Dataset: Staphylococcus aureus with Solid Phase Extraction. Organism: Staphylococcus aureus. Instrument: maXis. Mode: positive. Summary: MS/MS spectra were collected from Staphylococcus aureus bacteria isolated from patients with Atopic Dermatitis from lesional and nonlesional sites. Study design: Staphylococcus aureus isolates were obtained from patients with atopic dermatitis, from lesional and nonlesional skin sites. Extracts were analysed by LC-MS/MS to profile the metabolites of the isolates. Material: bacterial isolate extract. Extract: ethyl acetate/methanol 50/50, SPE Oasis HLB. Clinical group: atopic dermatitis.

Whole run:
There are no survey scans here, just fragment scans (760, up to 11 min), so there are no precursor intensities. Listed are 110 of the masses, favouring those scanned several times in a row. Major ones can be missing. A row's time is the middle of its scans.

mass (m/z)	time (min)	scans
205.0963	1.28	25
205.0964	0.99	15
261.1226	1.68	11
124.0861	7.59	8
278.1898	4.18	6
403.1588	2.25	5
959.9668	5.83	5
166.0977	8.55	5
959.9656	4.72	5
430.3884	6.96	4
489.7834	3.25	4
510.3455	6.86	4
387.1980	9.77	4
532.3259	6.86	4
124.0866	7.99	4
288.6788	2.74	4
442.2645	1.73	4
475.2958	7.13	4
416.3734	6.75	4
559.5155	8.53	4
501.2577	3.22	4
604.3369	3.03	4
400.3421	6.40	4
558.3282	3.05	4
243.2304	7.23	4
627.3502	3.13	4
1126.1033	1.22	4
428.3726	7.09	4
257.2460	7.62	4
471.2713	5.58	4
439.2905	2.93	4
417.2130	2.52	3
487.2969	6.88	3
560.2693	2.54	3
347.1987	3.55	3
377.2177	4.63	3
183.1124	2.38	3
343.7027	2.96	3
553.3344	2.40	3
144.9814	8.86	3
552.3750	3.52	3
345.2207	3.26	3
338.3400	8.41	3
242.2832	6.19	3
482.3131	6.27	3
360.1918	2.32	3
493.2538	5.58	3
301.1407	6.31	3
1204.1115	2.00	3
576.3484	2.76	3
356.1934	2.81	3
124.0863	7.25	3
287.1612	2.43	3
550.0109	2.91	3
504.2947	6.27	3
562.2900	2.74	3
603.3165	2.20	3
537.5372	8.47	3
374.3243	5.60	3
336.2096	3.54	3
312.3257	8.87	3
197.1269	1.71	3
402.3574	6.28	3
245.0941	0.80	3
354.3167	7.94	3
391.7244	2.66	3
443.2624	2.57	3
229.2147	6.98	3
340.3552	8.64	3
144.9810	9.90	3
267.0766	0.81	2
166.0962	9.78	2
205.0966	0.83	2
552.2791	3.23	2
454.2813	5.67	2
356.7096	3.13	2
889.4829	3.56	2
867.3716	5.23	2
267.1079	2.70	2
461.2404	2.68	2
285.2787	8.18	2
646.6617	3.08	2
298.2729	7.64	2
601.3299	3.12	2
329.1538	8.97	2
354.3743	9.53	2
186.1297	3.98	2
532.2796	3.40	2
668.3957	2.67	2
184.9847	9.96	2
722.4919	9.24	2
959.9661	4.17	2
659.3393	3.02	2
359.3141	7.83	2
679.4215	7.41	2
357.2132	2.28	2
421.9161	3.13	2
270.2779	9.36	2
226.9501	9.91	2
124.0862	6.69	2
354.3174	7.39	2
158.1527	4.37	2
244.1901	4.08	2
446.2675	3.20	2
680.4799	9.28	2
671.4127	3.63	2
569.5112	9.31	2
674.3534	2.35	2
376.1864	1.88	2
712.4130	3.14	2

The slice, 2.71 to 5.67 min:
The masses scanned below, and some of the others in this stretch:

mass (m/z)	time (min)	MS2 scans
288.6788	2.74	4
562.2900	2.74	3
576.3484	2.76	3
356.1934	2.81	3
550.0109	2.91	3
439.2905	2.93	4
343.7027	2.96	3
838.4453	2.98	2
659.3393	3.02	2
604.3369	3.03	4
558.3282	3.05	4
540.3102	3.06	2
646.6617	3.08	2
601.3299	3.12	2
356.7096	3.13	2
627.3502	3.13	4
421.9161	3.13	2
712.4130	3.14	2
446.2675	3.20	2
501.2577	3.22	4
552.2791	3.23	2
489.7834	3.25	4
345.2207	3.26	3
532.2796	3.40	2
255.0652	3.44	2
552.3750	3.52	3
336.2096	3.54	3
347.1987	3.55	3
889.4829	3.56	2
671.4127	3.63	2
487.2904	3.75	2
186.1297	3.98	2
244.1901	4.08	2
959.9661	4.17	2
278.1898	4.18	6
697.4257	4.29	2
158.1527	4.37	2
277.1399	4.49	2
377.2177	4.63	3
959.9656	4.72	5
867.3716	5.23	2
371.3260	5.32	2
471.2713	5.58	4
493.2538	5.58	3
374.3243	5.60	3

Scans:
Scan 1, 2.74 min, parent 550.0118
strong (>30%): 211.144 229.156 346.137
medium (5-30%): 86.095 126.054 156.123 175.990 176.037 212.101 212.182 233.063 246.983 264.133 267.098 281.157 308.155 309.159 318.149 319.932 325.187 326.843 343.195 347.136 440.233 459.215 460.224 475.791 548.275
Low-mass fragments fit 86.095 C5H12N+.

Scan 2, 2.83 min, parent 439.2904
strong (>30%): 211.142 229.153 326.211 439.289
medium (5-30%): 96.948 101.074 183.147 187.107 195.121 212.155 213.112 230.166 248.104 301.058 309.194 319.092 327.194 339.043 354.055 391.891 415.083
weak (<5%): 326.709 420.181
Tentative composition C22H39N4O5+.
Assigned peaks: 183.147 C10H19N2O+; 187.107 C8H15N2O3+; 211.142 C11H19N2O2+; 229.153 C11H21N2O3+; 326.211 C21H28NO2+; 439.289 precursor

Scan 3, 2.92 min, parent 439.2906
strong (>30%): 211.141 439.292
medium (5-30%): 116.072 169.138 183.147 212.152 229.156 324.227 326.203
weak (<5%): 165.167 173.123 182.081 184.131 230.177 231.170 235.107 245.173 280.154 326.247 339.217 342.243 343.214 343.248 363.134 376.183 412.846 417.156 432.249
C22H39N4O5+; most likely C22H38N4O5 as [M+H]+. No structure assigned. Class: Polypeptides. A better scan would help confirm this.
Assigned peaks: 182.081 C9H12NO3+; 183.147 C10H19N2O+; 231.170 C11H23N2O3+; 235.107 C12H15N2O3+; 280.154 C15H22NO4+ (loss of C7H17N3O); 324.227 C17H30N3O3+ (loss of C5H9NO2); 326.203 C16H28N3O4+ (loss of C6H11NO); 343.214 C19H27N4O2+; 439.292 precursor
Chance of each structure for C22H38N4O5 [M+H]+: 0.06 CCC(C)C(N)C(=O)N1CCCC1C(=O)NC(CC(C)C)C(=O)N1CCCC1C(=O)O (in silico); 0.06 CC(C)CC(N)C(=O)N1CCCC1C(=O)NC(CC(C)C)C(=O)N1CCCC1C(=O)O (in silico); 0.04 CCC(C)C(NC(=O)C1CCCN1C(=O)C(N)CC(C)C)C(=O)N1CCCC1C(=O)O (in silico); 0.84 other

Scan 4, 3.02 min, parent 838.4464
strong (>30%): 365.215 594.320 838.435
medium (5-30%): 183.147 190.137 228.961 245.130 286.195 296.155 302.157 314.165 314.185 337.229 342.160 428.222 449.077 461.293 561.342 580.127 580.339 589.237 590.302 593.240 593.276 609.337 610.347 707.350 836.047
C41H60N9O10+; most likely C41H59N9O10 as [M+H]+. No structure assigned. A better scan would help confirm this.
Chance of each structure for C41H59N9O10 [M+H]+: 0.31 CCC(C)C(NC(=O)C1CCCN1C(=O)CNC(=O)C1CCCN1C(=O)C(Cc1ccccc1)NC(=O)C1CCCN1)C(=O)N1CCCC1C(=O)NC(CC(N)=O)C(=O)O; 0.69 other

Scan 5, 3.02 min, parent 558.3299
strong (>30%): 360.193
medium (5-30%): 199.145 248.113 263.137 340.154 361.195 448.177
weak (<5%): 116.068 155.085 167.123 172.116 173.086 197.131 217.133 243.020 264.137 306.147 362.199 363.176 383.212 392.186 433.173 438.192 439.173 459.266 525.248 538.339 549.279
Tentatively CC(C)C(N)C(=O)NC(C(=O)N1CCCC1C(=O)N1CCCC1C(=O)NC(Cc1ccccc1)C(=O)O)C(C)C or a related isomer (C29H43N5O6, [M+H]+). Class: Polypeptides. A better scan would help confirm this.
Assigned peaks: 197.131 C15H17+; 199.145 C10H19N2O2+; 263.137 C14H19N2O3+; 340.154 C20H22NO4+; 360.193 C19H26N3O4+ (loss of C10H18N2O2)

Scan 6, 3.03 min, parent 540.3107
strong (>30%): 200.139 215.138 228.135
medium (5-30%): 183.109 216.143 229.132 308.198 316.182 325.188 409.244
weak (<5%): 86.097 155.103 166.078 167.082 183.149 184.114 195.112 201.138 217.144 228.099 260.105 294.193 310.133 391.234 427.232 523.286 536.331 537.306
Tentative composition C29H42N5O5+. This ion alone may not settle the call.
Assigned peaks: 183.109 C4H15N4O4+; 183.149 C10H19N2O+; 200.139 C9H18N3O2+; 201.138 C13H17N2+; 215.138 C10H19N2O3+; 229.132 C14H17N2O+

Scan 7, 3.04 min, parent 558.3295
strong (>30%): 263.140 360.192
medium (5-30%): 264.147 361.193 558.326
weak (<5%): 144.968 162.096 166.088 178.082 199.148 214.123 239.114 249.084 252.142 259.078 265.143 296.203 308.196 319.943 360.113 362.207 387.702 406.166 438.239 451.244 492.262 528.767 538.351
Tentatively CC(C)C(N)C(=O)NC(C(=O)N1CCCC1C(=O)N1CCCC1C(=O)NC(Cc1ccccc1)C(=O)O)C(C)C or a related isomer (C29H43N5O6, [M+H]+). Class: Polypeptides.
Assigned peaks: 199.148 C15H19+; 296.203 C13H30NO6+; 360.192 C19H26N3O4+ (loss of C10H18N2O2); 558.326 precursor

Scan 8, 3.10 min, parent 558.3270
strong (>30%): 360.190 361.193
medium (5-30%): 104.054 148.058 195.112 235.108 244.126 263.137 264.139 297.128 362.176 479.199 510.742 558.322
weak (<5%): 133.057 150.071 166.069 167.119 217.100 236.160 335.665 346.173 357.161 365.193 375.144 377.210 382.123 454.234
[M+H]+ of C29H43N5O6; probably CC(C)C(N)C(=O)NC(C(=O)N1CCCC1C(=O)N1CCCC1C(=O)NC(Cc1ccccc1)C(=O)O)C(C)C or a near isomer. Class: Polypeptides. A better scan would help confirm this.
Assigned peaks: 195.112 C10H15N2O2+; 236.160 C9H22N3O4+; 297.128 C22H17O+; 377.210 C25H29O3+ (loss of C4H15N5O3); 454.234 C25H32N3O5+ (loss of C4H12N2O); 558.322 precursor

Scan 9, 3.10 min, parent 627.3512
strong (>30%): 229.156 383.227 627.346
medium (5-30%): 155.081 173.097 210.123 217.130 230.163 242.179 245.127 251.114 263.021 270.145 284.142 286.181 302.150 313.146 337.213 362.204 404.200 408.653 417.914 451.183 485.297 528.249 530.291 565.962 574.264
C32H47N6O7+; most likely C32H46N6O7 as [M+H]+. No structure assigned.
Assigned peaks: 155.081 C7H11N2O2+; 173.097 C12H13O+; 210.123 C10H16N3O2+; 217.130 C8H17N4O3+; 230.163 C14H20N3+; 245.127 C14H17N2O2+; 286.181 C18H24NO2+; 451.183 C25H27N2O6+ (loss of C7H20N4O); 528.249 C26H34N5O7+ (loss of C6H13N); 530.291 C27H40N5O6+ (loss of C5H7NO); 627.346 precursor
Chance of each structure for C32H46N6O7 [M+H]+: 0.44 Isoleucine, L-prolyl-phenylalanyl-prolylglycyl-prolyl-, CCC(C)C(NC(=O)C1CCCN1C(=O)CNC(=O)C1CCCN1C(=O)C(Cc1ccccc1)NC(=O)C1CCCN1)C(=O)O; 0.56 other

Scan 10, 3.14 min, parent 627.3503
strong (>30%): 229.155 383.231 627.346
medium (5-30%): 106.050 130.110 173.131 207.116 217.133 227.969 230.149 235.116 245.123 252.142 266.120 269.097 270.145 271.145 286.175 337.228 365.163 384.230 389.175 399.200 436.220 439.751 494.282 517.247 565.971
C32H47N6O7+; most likely C32H46N6O7 as [M+H]+. No structure assigned.
Assigned peaks: 106.050 C3H8NO3+; 173.131 C13H17+; 207.116 C16H15+; 217.133 C13H17N2O+; 229.155 C11H21N2O3+; 230.149 C10H20N3O3+; 245.123 C9H17N4O4+; 266.120 C10H20NO7+; 286.175 C13H24N3O4+; 337.228 C22H29N2O+; 365.163 C20H21N4O3+; 494.282 C25H40N3O7+ (loss of C7H7N3); 517.247 C29H33N4O5+; 627.346 precursor
Chance of each structure for C32H46N6O7 [M+H]+: 0.38 Isoleucine, L-prolyl-phenylalanyl-prolylglycyl-prolyl-, CCC(C)C(NC(=O)C1CCCN1C(=O)CNC(=O)C1CCCN1C(=O)C(Cc1ccccc1)NC(=O)C1CCCN1)C(=O)O; 0.62 other

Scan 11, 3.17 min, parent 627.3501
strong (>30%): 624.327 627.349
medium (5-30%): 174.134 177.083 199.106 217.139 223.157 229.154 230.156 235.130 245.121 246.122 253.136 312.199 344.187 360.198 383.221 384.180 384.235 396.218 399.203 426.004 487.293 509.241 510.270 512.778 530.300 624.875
Tentative composition C32H47N6O7+. A better scan would help confirm this.
Assigned peaks: 174.134 C6H16N5O+; 199.106 C9H15N2O3+; 217.139 C7H17N6O2+; 229.154 C11H21N2O3+; 253.136 C9H21N2O6+; 384.180 C22H26NO5+; 396.218 C24H30NO4+; 399.203 C21H27N4O4+; 509.241 C27H33N4O6+ (loss of C5H14N2O); 510.270 C27H36N5O5+ (loss of C5H11NO2); 530.300 C27H40N5O6+ (loss of C5H7NO); 627.349 precursor
Chance of each structure for C32H46N6O7 [M+H]+: 0.24 Isoleucine, L-prolyl-phenylalanyl-prolylglycyl-prolyl-, CCC(C)C(NC(=O)C1CCCN1C(=O)CNC(=O)C1CCCN1C(=O)C(Cc1ccccc1)NC(=O)C1CCCN1)C(=O)O; 0.76 other

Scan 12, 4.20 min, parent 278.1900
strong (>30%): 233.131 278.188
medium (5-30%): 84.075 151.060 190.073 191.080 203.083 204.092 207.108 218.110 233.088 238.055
Composition C20H24N+; not identified further.

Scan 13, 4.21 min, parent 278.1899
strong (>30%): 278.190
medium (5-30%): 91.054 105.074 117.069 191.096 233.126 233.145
Composition C20H24N+; not identified further.

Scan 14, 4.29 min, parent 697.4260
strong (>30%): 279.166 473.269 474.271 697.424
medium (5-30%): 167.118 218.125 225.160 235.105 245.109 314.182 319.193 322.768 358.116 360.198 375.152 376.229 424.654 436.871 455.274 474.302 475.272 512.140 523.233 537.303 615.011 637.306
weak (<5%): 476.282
C37H57N6O7+; most likely C37H56N6O7 as [M+H]+. No structure assigned. Class: Polypeptides. A better scan would help confirm this.
Assigned peaks: 167.118 C9H15N2O+; 218.125 C7H16N5O3+; 225.160 C12H21N2O2+; 697.424 precursor

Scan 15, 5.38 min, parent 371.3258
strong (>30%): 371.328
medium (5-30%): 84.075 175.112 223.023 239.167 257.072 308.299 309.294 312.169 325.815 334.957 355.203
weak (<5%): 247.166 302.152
Tentative composition C21H43N2O3+. A better scan would help confirm this.

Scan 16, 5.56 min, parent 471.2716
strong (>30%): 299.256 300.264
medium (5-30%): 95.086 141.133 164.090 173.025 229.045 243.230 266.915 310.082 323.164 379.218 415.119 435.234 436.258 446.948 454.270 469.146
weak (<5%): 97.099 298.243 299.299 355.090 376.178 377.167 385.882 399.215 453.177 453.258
Likely the lipid LPG 15:0 (C21H43O9P, [M+H]+).
Assigned peaks: 95.086 C7H11+; 229.045 C6H14O7P+; 243.230 C15H31O2+; 299.256 C18H35O3+ (loss of C3H9O6P); 399.215 C17H36O8P+ (loss of C4H8O)

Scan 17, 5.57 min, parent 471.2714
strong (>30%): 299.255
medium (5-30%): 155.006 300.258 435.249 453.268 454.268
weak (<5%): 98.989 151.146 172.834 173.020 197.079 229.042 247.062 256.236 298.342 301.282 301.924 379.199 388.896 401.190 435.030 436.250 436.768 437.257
Likely the lipid LPG 15:0 (C21H43O9P, [M+H]+).
Assigned peaks: 299.255 C18H35O3+ (loss of C3H9O6P); 435.249 C21H40O7P+ (loss of 2 H2O)

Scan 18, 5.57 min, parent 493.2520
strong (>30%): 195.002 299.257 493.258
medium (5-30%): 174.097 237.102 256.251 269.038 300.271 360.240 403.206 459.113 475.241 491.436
Appears at about the same time as scan 16, and together they fit one molecule, C21H43O9P, as [M+H]+ there and [M+Na]+ here. From this scan alone: Mass differences fit H2O to 475.241. Tentative formulas, best first: C25H37N2O8+ 0.38.

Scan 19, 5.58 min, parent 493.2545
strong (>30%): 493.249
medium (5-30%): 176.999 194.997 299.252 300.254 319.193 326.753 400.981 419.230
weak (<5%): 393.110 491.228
Appears at about the same time as scan 16, and the two masses fit one molecule, C21H43O9P, as [M+H]+ there and [M+Na]+ here. So this ion is probably C21H43NaO9P+.

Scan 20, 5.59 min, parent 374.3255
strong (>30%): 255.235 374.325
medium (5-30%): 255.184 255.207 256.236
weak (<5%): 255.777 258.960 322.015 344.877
Tentative composition C21H44NO4+. A better scan would help confirm this. Some main peaks are unassigned, so the spectrum may be mixed.

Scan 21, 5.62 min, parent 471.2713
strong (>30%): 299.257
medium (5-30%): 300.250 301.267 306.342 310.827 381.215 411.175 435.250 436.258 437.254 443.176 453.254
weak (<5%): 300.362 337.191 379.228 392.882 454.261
Likely the lipid LPG 15:0 (C21H43O9P, [M+H]+).
Assigned peaks: 299.257 C18H35O3+ (loss of C3H9O6P); 435.250 C21H40O7P+ (loss of 2 H2O); 453.254 C21H42O8P+ (loss of H2O)

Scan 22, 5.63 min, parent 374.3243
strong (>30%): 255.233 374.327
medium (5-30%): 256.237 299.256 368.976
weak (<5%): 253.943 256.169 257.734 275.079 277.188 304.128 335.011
Tentative composition C21H44NO4+.
Assigned peaks: 255.233 C16H31O2+ (loss of C5H13NO2); 299.256 C18H35O3+ (loss of C3H9NO); 374.327 precursor

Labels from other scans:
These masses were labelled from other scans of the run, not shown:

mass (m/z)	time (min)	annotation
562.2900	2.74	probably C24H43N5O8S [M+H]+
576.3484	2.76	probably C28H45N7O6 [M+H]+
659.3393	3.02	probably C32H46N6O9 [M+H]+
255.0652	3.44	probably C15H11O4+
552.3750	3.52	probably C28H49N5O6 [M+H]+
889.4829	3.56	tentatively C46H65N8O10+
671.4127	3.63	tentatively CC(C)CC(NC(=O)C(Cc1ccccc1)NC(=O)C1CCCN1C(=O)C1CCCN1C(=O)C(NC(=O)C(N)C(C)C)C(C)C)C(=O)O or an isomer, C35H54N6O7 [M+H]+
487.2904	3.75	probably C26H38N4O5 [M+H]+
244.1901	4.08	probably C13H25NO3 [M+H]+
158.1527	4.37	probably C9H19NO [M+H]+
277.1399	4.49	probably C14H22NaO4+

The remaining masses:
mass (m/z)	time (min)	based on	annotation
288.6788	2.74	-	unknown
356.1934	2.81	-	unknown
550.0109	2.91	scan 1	unknown
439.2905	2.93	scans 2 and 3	probably C22H38N4O5 [M+H]+
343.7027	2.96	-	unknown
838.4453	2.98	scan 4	probably C41H59N9O10 [M+H]+
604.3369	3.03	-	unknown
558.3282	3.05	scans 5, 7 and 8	likely CC(C)C(N)C(=O)NC(C(=O)N1CCCC1C(=O)N1CCCC1C(=O)NC(Cc1ccccc1)C(=O)O)C(C)C or an isomer, C29H43N5O6 [M+H]+
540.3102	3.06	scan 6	tentatively C29H42N5O5+
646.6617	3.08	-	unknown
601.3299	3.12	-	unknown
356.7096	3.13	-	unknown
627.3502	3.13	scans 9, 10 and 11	probably C32H46N6O7 [M+H]+
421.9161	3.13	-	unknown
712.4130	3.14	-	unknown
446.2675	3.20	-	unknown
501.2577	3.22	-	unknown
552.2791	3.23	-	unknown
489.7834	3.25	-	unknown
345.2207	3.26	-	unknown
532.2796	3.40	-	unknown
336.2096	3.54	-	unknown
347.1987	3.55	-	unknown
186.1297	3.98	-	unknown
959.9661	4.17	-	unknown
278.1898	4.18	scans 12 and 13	probably C20H24N+
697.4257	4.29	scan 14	probably C37H56N6O7 [M+H]+
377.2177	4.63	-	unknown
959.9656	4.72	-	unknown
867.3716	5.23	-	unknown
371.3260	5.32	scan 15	tentatively C21H43N2O3+
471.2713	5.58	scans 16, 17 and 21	likely LPG 15:0, C21H43O9P [M+H]+
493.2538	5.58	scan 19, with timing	probably [M+Na]+ of the molecule that gives 471.2713 (likely LPG 15:0)
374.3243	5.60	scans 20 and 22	tentatively C21H44NO4+ (the spectrum may be mixed)

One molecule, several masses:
- At 5.58 min, 2 masses probably come from one molecule, likely LPG 15:0 (C21H43O9P): 471.2713 [M+H]+ and 493.2538 [M+Na]+.